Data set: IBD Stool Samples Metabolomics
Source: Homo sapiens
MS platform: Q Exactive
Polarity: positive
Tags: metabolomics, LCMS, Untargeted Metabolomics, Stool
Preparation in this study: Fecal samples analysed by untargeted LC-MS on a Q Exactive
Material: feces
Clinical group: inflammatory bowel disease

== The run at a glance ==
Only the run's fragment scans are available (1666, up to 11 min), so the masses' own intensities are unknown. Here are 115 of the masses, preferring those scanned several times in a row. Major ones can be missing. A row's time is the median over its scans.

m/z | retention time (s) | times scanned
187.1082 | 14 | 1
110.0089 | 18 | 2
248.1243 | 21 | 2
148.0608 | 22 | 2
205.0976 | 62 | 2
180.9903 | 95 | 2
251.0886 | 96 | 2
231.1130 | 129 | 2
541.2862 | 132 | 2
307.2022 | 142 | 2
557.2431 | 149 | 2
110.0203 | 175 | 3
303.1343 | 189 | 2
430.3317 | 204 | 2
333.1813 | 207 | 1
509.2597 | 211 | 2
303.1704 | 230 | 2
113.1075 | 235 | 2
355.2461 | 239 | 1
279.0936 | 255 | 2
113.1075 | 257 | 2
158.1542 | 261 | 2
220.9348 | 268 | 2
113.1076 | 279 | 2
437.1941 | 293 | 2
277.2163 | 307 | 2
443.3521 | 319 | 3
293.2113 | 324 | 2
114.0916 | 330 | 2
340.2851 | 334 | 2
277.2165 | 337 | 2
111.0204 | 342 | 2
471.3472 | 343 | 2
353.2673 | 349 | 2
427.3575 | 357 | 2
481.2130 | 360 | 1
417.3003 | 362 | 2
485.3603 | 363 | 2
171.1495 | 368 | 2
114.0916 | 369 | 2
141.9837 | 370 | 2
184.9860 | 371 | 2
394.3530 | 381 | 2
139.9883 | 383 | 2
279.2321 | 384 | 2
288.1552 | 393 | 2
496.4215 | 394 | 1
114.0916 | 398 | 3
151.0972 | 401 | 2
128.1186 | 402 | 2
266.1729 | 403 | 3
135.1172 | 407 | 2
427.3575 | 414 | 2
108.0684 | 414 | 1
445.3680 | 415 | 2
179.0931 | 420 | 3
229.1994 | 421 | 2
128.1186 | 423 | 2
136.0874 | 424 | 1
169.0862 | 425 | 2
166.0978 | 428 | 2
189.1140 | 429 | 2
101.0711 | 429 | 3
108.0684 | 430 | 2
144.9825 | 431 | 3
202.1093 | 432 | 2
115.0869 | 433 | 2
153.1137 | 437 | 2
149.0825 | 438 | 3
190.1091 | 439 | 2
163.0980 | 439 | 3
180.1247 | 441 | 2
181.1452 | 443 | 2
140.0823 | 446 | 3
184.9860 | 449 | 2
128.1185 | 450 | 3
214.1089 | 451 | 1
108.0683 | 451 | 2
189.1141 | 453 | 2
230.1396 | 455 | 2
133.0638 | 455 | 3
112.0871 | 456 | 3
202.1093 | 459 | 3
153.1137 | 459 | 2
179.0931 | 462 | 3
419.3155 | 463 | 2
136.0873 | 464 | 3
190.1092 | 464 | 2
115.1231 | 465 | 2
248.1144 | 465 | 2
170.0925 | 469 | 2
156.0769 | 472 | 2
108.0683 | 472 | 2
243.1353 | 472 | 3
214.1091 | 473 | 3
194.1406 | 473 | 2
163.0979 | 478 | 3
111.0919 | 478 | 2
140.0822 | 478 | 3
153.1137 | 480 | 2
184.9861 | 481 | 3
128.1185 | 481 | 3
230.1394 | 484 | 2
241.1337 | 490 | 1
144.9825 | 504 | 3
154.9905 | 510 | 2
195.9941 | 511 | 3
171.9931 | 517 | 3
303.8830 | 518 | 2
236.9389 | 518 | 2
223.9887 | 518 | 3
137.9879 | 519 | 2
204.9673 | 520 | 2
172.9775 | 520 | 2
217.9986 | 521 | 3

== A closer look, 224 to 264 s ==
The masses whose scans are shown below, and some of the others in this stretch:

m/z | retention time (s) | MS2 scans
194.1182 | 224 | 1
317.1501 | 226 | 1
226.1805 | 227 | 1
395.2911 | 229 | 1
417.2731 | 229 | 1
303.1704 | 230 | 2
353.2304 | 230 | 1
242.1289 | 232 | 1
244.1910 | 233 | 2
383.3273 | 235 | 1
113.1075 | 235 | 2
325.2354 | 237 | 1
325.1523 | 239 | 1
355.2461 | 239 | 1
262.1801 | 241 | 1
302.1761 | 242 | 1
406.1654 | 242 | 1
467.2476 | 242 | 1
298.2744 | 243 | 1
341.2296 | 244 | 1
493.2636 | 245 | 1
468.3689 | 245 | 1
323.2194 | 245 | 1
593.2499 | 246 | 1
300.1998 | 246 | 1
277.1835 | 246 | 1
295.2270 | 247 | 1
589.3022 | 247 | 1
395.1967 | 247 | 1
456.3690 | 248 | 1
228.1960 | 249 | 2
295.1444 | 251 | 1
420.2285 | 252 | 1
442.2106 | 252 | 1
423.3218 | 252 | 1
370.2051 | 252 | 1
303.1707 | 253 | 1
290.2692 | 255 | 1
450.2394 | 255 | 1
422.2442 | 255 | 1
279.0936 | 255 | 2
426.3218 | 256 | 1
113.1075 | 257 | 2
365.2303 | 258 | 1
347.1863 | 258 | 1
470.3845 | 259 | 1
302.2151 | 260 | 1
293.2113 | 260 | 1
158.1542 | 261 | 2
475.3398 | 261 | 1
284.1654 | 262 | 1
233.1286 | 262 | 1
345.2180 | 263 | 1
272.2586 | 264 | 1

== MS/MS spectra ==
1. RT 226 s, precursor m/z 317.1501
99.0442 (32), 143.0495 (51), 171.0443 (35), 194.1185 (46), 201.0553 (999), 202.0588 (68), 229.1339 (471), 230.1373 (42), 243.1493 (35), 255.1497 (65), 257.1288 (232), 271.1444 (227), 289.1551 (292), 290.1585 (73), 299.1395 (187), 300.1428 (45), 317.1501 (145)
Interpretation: Likely formula C17H20N2O4 ([M+H]+, ion C17H21N2O4+). Estimated probability 0.78.
Peak formulas, by exact mass:
143.0495 C10H7O+ (loss of C7H14N2O3)
194.1185 C11H16NO2+ (loss of C6H5NO2)
201.0553 C12H9O3+ (loss of C5H12N2O)
229.1339 C14H17N2O+ (loss of C3H4O3)
255.1497 C16H19N2O+ (loss of CH2O3)
257.1288 C15H17N2O2+ (loss of C2H4O2)
271.1444 C16H19N2O2+ (loss of CH2O2)
289.1551 C16H21N2O3+ (loss of CO)
299.1395 C17H19N2O3+ (loss of H2O)
317.1501 C17H21N2O4+ precursor

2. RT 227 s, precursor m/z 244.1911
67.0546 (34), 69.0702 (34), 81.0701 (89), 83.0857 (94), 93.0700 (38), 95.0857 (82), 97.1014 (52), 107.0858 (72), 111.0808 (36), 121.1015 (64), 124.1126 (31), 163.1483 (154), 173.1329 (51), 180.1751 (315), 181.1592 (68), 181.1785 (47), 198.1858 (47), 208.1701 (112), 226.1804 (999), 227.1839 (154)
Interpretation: Likely formula C13H25NO3 ([M+H]+, ion C13H26NO3+). Estimated probability 0.98. Likely class: Fatty Acyls.
Structure candidates for C13H25NO3 [M+H]+, most likely first:
13-amino-13-oxotridecanoic acid, NC(=O)CCCCCCCCCCCC(=O)O (in silico): 0.21
none of these: 0.79
Peak formulas, by exact mass:
81.0701 C6H9+ (loss of C7H17NO3)
83.0857 C6H11+ (loss of C7H15NO3)
95.0857 C7H11+ (loss of C6H15NO3)
97.1014 C7H13+ (loss of C6H13NO3)
107.0858 C8H11+
121.1015 C9H13+
163.1483 C12H19+
173.1329 C13H17+
180.1751 C12H22N+ (loss of CH2O2 + H2O)
181.1592 C12H21O+ (loss of CH5NO2)
198.1858 C12H24NO+ (loss of CH2O2)
208.1701 C13H22NO+ (loss of 2 H2O)
226.1804 C13H24NO2+ (loss of H2O)

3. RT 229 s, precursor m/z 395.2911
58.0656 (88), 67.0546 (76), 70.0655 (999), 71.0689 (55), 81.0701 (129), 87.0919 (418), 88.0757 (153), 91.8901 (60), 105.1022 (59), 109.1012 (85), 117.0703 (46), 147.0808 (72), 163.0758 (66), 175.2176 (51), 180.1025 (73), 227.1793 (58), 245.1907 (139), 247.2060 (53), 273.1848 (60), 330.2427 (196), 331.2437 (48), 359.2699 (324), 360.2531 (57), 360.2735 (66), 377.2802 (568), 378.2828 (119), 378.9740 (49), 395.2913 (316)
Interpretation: Likely formula C22H38N2O4 ([M+H]+, ion C22H39N2O4+). Estimated probability 0.83.
Peak formulas, by exact mass:
58.0656 C3H8N+
67.0546 C5H7+
70.0655 C4H8N+
81.0701 C6H9+
87.0919 C4H11N2+
88.0757 C4H10NO+
105.1022 C4H13N2O+
109.1012 C8H13+
117.0703 C9H9+
147.0808 C10H11O+
163.0758 C10H11O2+
180.1025 C10H14NO2+
245.1907 C17H25O+ (loss of C5H14N2O3)
247.2060 C17H27O+ (loss of C5H12N2O3)
330.2427 C21H32NO2+
359.2699 C22H35N2O2+ (loss of 2 H2O)
360.2531 C22H34NO3+ (loss of H2O + NH3)
377.2802 C22H37N2O3+ (loss of H2O)
395.2913 C22H39N2O4+ precursor

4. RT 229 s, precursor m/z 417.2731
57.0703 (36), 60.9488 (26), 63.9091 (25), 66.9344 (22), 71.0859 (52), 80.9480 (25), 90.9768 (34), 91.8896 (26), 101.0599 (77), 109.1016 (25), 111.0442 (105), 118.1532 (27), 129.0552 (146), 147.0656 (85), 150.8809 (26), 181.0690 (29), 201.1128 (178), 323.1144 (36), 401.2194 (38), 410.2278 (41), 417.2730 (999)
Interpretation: Comes out with scan 3, and together they fit one molecule, C22H38N2O4, as [M+H]+ there and [M+Na]+ here. That would make the ion C22H38N2NaO4+.
Peak formulas, by exact mass:
57.0703 C4H9+
71.0859 C5H11+
101.0599 C5H9O2+
109.1016 C8H13+
111.0442 C6H7O2+
129.0552 C6H9O3+
147.0656 C6H11O4+
201.1128 C10H17O4+
417.2730 C22H38N2NaO4+ precursor

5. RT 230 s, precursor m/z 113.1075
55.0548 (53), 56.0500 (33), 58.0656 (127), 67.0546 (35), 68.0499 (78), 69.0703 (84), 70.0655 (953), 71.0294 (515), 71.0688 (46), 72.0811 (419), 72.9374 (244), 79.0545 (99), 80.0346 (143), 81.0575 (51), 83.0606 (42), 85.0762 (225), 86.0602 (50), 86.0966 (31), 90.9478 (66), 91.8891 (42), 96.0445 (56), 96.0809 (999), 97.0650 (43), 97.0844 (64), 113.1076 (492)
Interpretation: Composition C6H13N2+; not identified further. Estimated probability 1.00.
Peak formulas, by exact mass:
55.0548 C4H7+ (loss of C2H6N2)
58.0656 C3H8N+ (loss of C3H5N)
68.0499 C4H6N+ (loss of C2H7N)
69.0703 C5H9+ (loss of CH4N2)
70.0655 C4H8N+ (loss of C2H5N)
72.0811 C4H10N+ (loss of C2H3N)
83.0606 C4H7N2+ (loss of C2H6)
85.0762 C4H9N2+ (loss of C2H4)
96.0809 C6H10N+ (loss of NH3)
113.1076 C6H13N2+ precursor

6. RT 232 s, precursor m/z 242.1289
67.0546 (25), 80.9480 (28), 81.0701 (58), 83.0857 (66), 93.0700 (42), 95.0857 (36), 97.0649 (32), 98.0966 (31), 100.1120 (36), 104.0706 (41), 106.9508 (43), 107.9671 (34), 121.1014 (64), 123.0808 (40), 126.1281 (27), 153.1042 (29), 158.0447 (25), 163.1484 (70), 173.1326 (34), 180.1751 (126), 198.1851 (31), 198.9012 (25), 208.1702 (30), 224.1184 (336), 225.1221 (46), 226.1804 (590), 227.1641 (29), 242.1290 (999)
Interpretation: Neutral losses: H2O to 224.1184. By mass alone: 173.1326 C13H17+, 163.1484 C12H19+, 121.1014 C9H13+, 100.1120 C6H14N+, 98.0966 C6H12N+, 97.0649 C6H9O+, 95.0857 C7H11+, 93.0700 C7H9+, 83.0857 C6H11+, 81.0701 C6H9+. Formula: undetermined. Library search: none.

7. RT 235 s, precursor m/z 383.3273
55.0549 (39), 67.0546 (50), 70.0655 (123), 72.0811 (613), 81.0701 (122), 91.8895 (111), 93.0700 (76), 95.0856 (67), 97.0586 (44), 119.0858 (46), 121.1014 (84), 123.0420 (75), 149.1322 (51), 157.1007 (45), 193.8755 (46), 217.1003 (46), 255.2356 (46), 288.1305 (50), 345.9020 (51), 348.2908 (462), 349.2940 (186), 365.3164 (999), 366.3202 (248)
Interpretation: Likely formula C22H42N2O3 ([M+H]+, ion C22H43N2O3+). Estimated probability 0.90.
Peak formulas, by exact mass:
67.0546 C5H7+
70.0655 C4H8N+
72.0811 C4H10N+
81.0701 C6H9+
93.0700 C7H9+
95.0856 C7H11+
119.0858 C9H11+
121.1014 C9H13+
149.1322 C11H17+
157.1007 C12H13+
348.2908 C22H38NO2+ (loss of H2O + NH3)
365.3164 C22H41N2O2+ (loss of H2O)

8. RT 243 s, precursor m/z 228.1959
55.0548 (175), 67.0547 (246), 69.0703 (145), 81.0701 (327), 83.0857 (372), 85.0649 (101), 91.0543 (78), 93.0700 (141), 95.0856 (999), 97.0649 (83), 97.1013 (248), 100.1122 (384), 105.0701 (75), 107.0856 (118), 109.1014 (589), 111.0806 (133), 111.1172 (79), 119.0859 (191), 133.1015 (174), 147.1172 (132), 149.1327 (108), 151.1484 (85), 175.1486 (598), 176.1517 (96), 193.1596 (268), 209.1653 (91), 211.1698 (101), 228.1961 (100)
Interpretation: Composition C13H26NO2+; not identified further. Estimated probability 1.00.
Peak formulas, by exact mass:
55.0548 C4H7+ (loss of C9H19NO2)
67.0547 C5H7+ (loss of C8H19NO2)
69.0703 C5H9+ (loss of C8H17NO2)
81.0701 C6H9+ (loss of C7H17NO2)
83.0857 C6H11+ (loss of C7H15NO2)
85.0649 C5H9O+ (loss of C8H17NO)
91.0543 C7H7+
93.0700 C7H9+
95.0856 C7H11+ (loss of C6H15NO2)
97.0649 C6H9O+ (loss of C7H17NO)
97.1013 C7H13+ (loss of C6H13NO2)
100.1122 C6H14N+ (loss of C7H12O2)
105.0701 C8H9+
107.0856 C8H11+
109.1014 C8H13+ (loss of C5H13NO2)
111.0806 C7H11O+ (loss of C6H15NO)
111.1172 C8H15+ (loss of C5H11NO2)
119.0859 C9H11+
133.1015 C10H13+
147.1172 C11H15+
149.1327 C11H17+
151.1484 C11H19+ (loss of C2H7NO2)
175.1486 C13H19+ (loss of 2 H2O + NH3)
193.1596 C13H21O+ (loss of H2O + NH3)
211.1698 C13H23O2+ (loss of NH3)
228.1961 C13H26NO2+ precursor

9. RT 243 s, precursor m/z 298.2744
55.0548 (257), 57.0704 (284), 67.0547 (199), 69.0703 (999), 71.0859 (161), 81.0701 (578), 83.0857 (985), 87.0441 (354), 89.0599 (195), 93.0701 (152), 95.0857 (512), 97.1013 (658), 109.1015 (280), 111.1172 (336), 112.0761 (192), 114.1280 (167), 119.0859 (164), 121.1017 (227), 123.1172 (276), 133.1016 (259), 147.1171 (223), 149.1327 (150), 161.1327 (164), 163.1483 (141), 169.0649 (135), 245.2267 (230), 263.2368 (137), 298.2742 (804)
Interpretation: Composition C18H36NO2+; not identified further. Estimated probability 1.00.
Peak formulas, by exact mass:
55.0548 C4H7+
57.0704 C4H9+
67.0547 C5H7+
69.0703 C5H9+
71.0859 C5H11+
81.0701 C6H9+
83.0857 C6H11+
87.0441 C4H7O2+
93.0701 C7H9+
95.0857 C7H11+
97.1013 C7H13+
109.1015 C8H13+ (loss of C10H23NO2)
111.1172 C8H15+ (loss of C10H21NO2)
112.0761 C6H10NO+ (loss of C12H26O)
114.1280 C7H16N+ (loss of C11H20O2)
119.0859 C9H11+
121.1017 C9H13+
123.1172 C9H15+ (loss of C9H21NO2)
133.1016 C10H13+
147.1171 C11H15+
149.1327 C11H17+
161.1327 C12H17+
163.1483 C12H19+
245.2267 C18H29+ (loss of 2 H2O + NH3)
263.2368 C18H31O+ (loss of H2O + NH3)
298.2742 C18H36NO2+ precursor

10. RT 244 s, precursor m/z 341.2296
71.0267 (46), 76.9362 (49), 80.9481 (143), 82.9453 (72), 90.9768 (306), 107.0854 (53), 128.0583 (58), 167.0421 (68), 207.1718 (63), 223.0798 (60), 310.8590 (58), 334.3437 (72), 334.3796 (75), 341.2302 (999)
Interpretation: Ion formula probably C17H34NaO5+. This ion alone may not settle the call.

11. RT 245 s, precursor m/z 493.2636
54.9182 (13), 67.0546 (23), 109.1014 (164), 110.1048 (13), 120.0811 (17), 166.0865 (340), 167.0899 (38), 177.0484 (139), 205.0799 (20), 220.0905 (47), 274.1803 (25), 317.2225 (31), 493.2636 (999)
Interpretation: [M+H]+ of Lurasidone (C28H36N4O2S); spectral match. O=C1C2C3CCC(C3)C2C(=O)N1CC1CCCCC1CN1CCN(c2nsc3ccccc23)CC1 Alternative with the same formula: Oc1c2c(c(O)n1CC1CCCCC1CN1CCN(c3nsc4ccccc34)CC1)C1CCC2C1. Compound class: Organoheterocyclic compounds / Diazinanes.
Peak formulas, by exact mass:
67.0546 C5H7+
109.1014 C8H13+
120.0811 C8H10N+
166.0865 C9H12NO2+
177.0484 C9H9N2S+
205.0799 C11H13N2S+
220.0905 C11H14N3S+
274.1803 C17H24NO2+
317.2225 C19H29N2O2+ (loss of C9H8N2S)
493.2636 C28H37N4O2S+ precursor

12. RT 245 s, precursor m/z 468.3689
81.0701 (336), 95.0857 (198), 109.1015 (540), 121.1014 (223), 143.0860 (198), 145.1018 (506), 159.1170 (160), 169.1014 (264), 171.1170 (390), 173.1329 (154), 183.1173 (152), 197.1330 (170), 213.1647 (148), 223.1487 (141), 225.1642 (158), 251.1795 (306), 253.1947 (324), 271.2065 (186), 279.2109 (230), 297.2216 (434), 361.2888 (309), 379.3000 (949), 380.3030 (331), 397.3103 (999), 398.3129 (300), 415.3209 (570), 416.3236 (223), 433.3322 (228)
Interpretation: Likely formula C27H46O5 ([M+NH4]+, ion C27H50NO5+). Estimated probability 0.95. Likely class: Steroids and steroid derivatives.
Peak formulas, by exact mass:
81.0701 C6H9+
95.0857 C7H11+
109.1015 C8H13+
121.1014 C9H13+
143.0860 C11H11+
145.1018 C11H13+
159.1170 C12H15+
169.1014 C13H13+
171.1170 C13H15+
173.1329 C13H17+
183.1173 C14H15+
197.1330 C15H17+
213.1647 C16H21+
223.1487 C17H19+
225.1642 C17H21+
251.1795 C19H23+
253.1947 C19H25+
379.3000 C27H39O+
397.3103 C27H41O2+
415.3209 C27H43O3+ (loss of 2 H2O + NH3)
433.3322 C27H45O4+ (loss of H2O + NH3)

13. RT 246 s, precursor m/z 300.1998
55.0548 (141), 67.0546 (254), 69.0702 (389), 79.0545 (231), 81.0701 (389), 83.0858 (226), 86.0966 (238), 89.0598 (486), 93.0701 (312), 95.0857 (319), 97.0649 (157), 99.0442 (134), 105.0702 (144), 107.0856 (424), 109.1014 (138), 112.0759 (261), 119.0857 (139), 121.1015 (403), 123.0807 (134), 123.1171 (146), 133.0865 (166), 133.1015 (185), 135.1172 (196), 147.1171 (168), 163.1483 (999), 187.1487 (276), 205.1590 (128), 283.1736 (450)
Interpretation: Composition C16H30NO2S+; not identified further. Estimated probability 0.93.
Peak formulas, by exact mass:
55.0548 C4H7+
67.0546 C5H7+
69.0702 C5H9+
79.0545 C6H7+
81.0701 C6H9+
83.0858 C6H11+
86.0966 C5H12N+
93.0701 C7H9+
95.0857 C7H11+
97.0649 C6H9O+
99.0442 C5H7O2+
105.0702 C8H9+
107.0856 C8H11+ (loss of C8H19NO2S)
109.1014 C8H13+ (loss of C8H17NO2S)
112.0759 C6H10NO+ (loss of C10H20OS)
119.0857 C9H11+
121.1015 C9H13+ (loss of C7H17NO2S)
123.0807 C8H11O+ (loss of C8H19NOS)
123.1171 C9H15+ (loss of C7H15NO2S)
133.1015 C10H13+
135.1172 C10H15+ (loss of C6H15NO2S)
147.1171 C11H15+
163.1483 C12H19+ (loss of C4H11NO2S)
187.1487 C14H19+
205.1590 C14H21O+
283.1736 C16H27O2S+ (loss of NH3)

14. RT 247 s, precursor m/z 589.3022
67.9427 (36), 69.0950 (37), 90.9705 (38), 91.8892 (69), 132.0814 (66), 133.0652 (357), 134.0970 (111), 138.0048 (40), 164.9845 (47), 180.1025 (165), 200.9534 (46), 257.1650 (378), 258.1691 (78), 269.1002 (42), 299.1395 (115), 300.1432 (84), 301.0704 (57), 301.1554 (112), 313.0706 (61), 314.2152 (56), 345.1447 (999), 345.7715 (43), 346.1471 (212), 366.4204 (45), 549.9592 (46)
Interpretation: Likely formula C33H40N4O6 ([M+H]+, ion C33H41N4O6+). Estimated probability 0.92. Likely class: Tetrapyrroles and derivatives.
Structure candidates for C33H40N4O6 [M+H]+, most likely first:
C=CC1=C(C)C(=O)NC1Cc1[nH]c(Cc2[nH]c3c(c2C)C(=O)CC3=C2NC(C(=O)O)C(C)C2CCC(=O)O)c(CC)c1C: 0.33
C=CC1=C(C)C(=O)NC1Cc1[nH]c(Cc2[nH]c3c(c2C)C(=O)CC3=C2NC(CC(=O)O)C(C)C2CC(=O)O)c(CC)c1C: 0.08
CC=C1C(Cc2[nH]c(Cc3[nH]c(CC4=NC(=O)C(CC)=C4C)c(C)c3CCC(=O)O)c(CCC(=O)O)c2C)=NC(=O)C1C: 0.06
none of these: 0.53
Peak formulas, by exact mass:
132.0814 C9H10N+
133.0652 C9H9O+
134.0970 C9H12N+
180.1025 C10H14NO2+
257.1650 C16H21N2O+
299.1395 C17H19N2O3+
301.1554 C17H21N2O3+
313.0706 C17H13O6+
345.1447 C18H21N2O5+

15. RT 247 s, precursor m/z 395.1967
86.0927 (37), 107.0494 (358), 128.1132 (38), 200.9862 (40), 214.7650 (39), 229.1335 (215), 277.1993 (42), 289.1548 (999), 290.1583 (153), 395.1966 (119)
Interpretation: Likely formula C23H26N2O4 ([M+H]+, ion C23H27N2O4+). Estimated probability 0.97.
Peak formulas, by exact mass:
107.0494 C7H7O+
229.1335 C14H17N2O+ (loss of C9H10O3)
289.1548 C16H21N2O3+ (loss of C7H6O)
395.1966 C23H27N2O4+ precursor

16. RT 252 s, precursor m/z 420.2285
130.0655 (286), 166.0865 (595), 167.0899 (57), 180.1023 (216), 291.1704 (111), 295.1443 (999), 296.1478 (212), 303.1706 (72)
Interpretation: Ion formula probably C25H30N3O3+. Estimated probability 0.61.
Peak formulas, by exact mass:
130.0655 C9H8N+
166.0865 C9H12NO2+
180.1023 C10H14NO2+
291.1704 C16H23N2O3+ (loss of C9H7N)
295.1443 C18H19N2O2+ (loss of C7H11NO)
303.1706 C17H23N2O3+ (loss of C8H7N)

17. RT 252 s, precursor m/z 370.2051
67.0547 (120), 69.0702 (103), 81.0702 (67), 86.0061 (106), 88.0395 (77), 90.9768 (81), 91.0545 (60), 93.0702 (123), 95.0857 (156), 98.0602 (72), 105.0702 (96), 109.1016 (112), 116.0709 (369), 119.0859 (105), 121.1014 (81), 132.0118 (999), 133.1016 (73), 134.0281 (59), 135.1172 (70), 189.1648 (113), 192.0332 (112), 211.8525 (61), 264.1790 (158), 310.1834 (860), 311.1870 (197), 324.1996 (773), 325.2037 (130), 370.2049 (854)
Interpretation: Likely formula C19H31NO4S ([M+H]+, ion C19H32NO4S+). Estimated probability 0.87. Likely class: Carboxylic acids and derivatives.
Peak formulas, by exact mass:
67.0547 C5H7+
69.0702 C5H9+
81.0702 C6H9+
86.0061 C3H4NS+
88.0395 C3H6NO2+
91.0545 C7H7+
93.0702 C7H9+
95.0857 C7H11+
98.0602 C5H8NO+
105.0702 C8H9+
109.1016 C8H13+
116.0709 C5H10NO2+
119.0859 C9H11+
121.1014 C9H13+
132.0118 C4H6NO2S+
133.1016 C10H13+
134.0281 C4H8NO2S+
135.1172 C10H15+
189.1648 C14H21+ (loss of C5H11NO4S)
192.0332 C6H10NO4S+ (loss of C13H22)
264.1790 C16H26NS+ (loss of C3H6O4)
310.1834 C17H28NO2S+ (loss of C2H4O2)
324.1996 C18H30NO2S+ (loss of CH2O2)
370.2049 C19H32NO4S+ precursor

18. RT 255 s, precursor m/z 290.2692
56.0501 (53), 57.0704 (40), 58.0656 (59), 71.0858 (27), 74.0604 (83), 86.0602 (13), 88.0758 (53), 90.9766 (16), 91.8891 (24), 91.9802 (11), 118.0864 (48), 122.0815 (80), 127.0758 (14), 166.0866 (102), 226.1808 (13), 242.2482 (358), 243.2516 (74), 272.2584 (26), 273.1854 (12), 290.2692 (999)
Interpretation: Composition C16H36NO3+; not identified further. Estimated probability 0.99. Likely class: Organonitrogen compounds.
Peak formulas, by exact mass:
56.0501 C3H6N+
57.0704 C4H9+
58.0656 C3H8N+
71.0858 C5H11+
74.0604 C3H8NO+
88.0758 C4H10NO+
118.0864 C5H12NO2+ (loss of C11H24O)
122.0815 C4H12NO3+ (loss of C12H24)
242.2482 C15H32NO+ (loss of CH4O2)
272.2584 C16H34NO2+ (loss of H2O)
290.2692 C16H36NO3+ precursor

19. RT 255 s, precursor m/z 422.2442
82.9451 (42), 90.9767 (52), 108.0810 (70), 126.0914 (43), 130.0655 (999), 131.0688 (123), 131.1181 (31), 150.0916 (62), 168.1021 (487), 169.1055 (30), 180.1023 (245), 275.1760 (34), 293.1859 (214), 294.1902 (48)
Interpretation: Likely formula C25H31N3O3 ([M+H]+, ion C25H32N3O3+). Estimated probability 0.90.
Peak formulas, by exact mass:
108.0810 C7H10N+
126.0914 C7H12NO+
130.0655 C9H8N+
150.0916 C9H12NO+
168.1021 C9H14NO2+
180.1023 C10H14NO2+
293.1859 C16H25N2O3+ (loss of C9H7N)

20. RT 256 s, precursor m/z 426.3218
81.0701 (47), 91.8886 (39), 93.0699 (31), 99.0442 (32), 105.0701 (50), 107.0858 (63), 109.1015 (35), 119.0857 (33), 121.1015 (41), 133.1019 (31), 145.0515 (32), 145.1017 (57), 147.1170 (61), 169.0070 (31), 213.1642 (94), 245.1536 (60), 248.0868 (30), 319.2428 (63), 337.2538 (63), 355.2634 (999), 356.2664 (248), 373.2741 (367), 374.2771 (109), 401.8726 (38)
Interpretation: [M+NH4]+ of C24H40O5. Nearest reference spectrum cholic acid, CC(CCC(=O)O)C1CCC2C3C(O)CC4CC(O)CCC4(C)C3CC(O)C12C; the fit is partial, so an isomer is as likely. Belongs to Steroids and steroid derivatives.
Peak formulas, by exact mass:
81.0701 C6H9+
93.0699 C7H9+
105.0701 C8H9+
107.0858 C8H11+
119.0857 C9H11+
121.1015 C9H13+
133.1019 C10H13+
145.1017 C11H13+
147.1170 C11H15+
213.1642 C16H21+
337.2538 C24H33O+
355.2634 C24H35O2+
373.2741 C24H37O3+ (loss of 2 H2O + NH3)

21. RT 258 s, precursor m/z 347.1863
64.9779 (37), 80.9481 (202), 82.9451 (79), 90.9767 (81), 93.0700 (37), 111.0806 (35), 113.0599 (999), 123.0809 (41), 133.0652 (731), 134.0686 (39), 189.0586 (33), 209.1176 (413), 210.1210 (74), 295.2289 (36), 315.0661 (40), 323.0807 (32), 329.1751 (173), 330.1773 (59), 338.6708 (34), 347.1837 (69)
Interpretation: Neutral losses: H2O to 329.1751. Formula candidates: C20H27O5+ 0.88. The first would be C20H26O5 as [M+H]+. If C20H27O5+: fragments: 329.1751 C20H25O4+, 209.1176 C12H17O3+, 133.0652 C9H9O+, 123.0809 C8H11O+, 113.0599 C6H9O2+. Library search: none.

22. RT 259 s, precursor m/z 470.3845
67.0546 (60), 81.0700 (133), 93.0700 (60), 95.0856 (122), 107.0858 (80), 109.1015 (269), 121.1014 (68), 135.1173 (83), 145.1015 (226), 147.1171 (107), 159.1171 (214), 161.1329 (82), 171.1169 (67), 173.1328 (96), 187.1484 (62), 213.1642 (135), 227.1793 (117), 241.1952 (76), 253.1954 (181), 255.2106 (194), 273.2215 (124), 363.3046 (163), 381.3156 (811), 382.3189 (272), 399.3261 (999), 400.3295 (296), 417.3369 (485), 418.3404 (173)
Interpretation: Likely formula C27H48O5 ([M+NH4]+, ion C27H52NO5+). Estimated probability 0.99. Likely class: Steroids and steroid derivatives.
Structure candidates for C27H48O5 [M+NH4]+, most likely first:
5beta-Bufol, CC(CCCC(C)(O)CO)C1CCC2C3C(O)CC4CC(O)CCC4(C)C3CC(O)C12C: 0.14
5b-Cholestane-3a,7a,12a,24,25-pentol, CC(CCC(O)C(C)(C)O)C1CCC2C3C(O)CC4CC(O)CCC4(C)C3CC(O)C12C: 0.08
5b-Cholestane-3a,7a,12a,23R,25-pentol, CC(CC(O)CC(C)(C)O)C1CCC2C3C(O)CC4CC(O)CCC4(C)C3CC(O)C12C: 0.05
5beta-cholestane-3alpha,7alpha,12alpha,24,26-pentol, CC(CO)C(O)CCC(C)C1CCC2C3C(O)CC4CC(O)CCC4(C)C3CC(O)C12C: 0.04
none of these: 0.69
Peak formulas, by exact mass:
67.0546 C5H7+
81.0700 C6H9+
93.0700 C7H9+
95.0856 C7H11+
107.0858 C8H11+
109.1015 C8H13+
121.1014 C9H13+
135.1173 C10H15+
145.1015 C11H13+
147.1171 C11H15+
159.1171 C12H15+
161.1329 C12H17+
171.1169 C13H15+
173.1328 C13H17+
187.1484 C14H19+
213.1642 C16H21+
227.1793 C17H23+
241.1952 C18H25+
253.1954 C19H25+
255.2106 C19H27+
381.3156 C27H41O+
399.3261 C27H43O2+
417.3369 C27H45O3+ (loss of 2 H2O + NH3)

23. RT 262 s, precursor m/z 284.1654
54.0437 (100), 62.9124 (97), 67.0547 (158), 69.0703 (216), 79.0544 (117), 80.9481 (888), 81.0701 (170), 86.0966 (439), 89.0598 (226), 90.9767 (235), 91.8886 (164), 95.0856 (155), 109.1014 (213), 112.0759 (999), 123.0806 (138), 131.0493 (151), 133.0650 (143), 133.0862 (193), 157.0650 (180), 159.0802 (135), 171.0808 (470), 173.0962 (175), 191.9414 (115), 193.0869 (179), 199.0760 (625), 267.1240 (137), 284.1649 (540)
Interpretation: Likely formula C18H21NO2 ([M+H]+, ion C18H22NO2+). This scan alone may not settle the call. Estimated probability 0.81.
Structure candidates for C18H21NO2 [M+H]+, most likely first:
O=C(C=CC=CC=Cc1ccc(O)cc1)N1CCCCC1 (in silico): 0.11
none of these: 0.89
Peak formulas, by exact mass:
67.0547 C5H7+
69.0703 C5H9+
79.0544 C6H7+
81.0701 C6H9+
86.0966 C5H12N+ (loss of C13H10O2)
95.0856 C7H11+ (loss of C11H11NO2)
109.1014 C8H13+ (loss of C10H9NO2)
112.0759 C6H10NO+ (loss of C12H12O)
123.0806 C8H11O+ (loss of C10H11NO)
131.0493 C9H7O+ (loss of C9H15NO)
133.0650 C9H9O+ (loss of C9H13NO)
157.0650 C11H9O+ (loss of C7H13NO)
159.0802 C11H11O+ (loss of C7H11NO)
171.0808 C12H11O+ (loss of C6H11NO)
173.0962 C12H13O+ (loss of C6H9NO)
199.0760 C13H11O2+ (loss of C5H11N)
284.1649 C18H22NO2+ precursor

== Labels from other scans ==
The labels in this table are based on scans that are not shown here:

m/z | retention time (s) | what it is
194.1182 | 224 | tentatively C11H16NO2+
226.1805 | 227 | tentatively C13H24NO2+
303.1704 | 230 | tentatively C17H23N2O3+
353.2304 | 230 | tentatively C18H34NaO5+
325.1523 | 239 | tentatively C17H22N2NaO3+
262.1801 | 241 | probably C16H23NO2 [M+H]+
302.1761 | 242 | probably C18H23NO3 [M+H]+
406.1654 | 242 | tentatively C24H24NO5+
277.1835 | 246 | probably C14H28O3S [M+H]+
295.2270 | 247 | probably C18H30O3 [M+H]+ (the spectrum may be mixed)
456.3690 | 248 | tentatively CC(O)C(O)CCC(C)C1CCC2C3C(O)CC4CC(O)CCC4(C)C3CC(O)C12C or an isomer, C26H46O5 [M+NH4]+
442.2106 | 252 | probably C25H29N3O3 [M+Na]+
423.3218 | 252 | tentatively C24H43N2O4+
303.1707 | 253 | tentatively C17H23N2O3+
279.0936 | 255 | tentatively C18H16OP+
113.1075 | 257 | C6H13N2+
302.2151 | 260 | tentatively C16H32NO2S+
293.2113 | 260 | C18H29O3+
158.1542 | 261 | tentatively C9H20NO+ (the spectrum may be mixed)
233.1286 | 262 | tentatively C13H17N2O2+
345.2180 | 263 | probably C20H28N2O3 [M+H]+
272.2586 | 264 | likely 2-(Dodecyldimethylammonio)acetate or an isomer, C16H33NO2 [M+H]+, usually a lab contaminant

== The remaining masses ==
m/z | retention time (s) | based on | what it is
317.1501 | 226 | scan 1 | probably C17H20N2O4 [M+H]+
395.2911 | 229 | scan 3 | probably C22H38N2O4 [M+H]+
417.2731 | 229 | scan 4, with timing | probably [M+Na]+ of the molecule that gives 395.2911 (C22H38N2O4)
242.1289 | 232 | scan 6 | unknown
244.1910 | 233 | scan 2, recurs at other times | probably C13H25NO3 [M+H]+ (perhaps background, or a peak's tail)
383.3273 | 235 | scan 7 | probably C22H42N2O3 [M+H]+
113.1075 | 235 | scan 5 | C6H13N2+
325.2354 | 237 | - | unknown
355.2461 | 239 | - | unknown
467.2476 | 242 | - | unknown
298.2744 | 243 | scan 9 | C18H36NO2+
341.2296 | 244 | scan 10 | tentatively C17H34NaO5+
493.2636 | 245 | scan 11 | putatively Lurasidone or an isomer, C28H36N4O2S [M+H]+
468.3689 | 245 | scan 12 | probably C27H46O5 [M+NH4]+
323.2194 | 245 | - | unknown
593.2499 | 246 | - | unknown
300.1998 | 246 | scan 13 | C16H30NO2S+
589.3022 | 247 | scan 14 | probably C33H40N4O6 [M+H]+
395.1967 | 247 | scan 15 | probably C23H26N2O4 [M+H]+
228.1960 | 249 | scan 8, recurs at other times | C13H26NO2+ (perhaps background, or a peak's tail)
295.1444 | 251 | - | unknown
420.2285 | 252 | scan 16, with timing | probably [M+H]+ of the molecule that gives 442.2106 (C25H29N3O3)
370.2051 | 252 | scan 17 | probably C19H31NO4S [M+H]+
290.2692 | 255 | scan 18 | C16H36NO3+
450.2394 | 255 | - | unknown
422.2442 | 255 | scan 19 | probably C25H31N3O3 [M+H]+
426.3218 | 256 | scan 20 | tentatively cholic acid or an isomer, C24H40O5 [M+NH4]+
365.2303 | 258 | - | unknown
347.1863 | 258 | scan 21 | unknown
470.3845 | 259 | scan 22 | probably C27H48O5 [M+NH4]+
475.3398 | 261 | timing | probably [M+Na]+ of the molecule that gives 470.3845 (C27H48O5)
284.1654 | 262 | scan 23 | probably C18H21NO2 [M+H]+

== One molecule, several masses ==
- At 229 s, 2 masses probably come from one molecule, C22H38N2O4: 395.2911 [M+H]+ and 417.2731 [M+Na]+.
- At 252 s, 2 masses probably come from one molecule, C25H29N3O3: 442.2106 [M+Na]+ and 420.2285 [M+H]+.
- At 259 s, 2 masses probably come from one molecule, C27H48O5: 470.3845 [M+NH4]+ and 475.3398 [M+Na]+.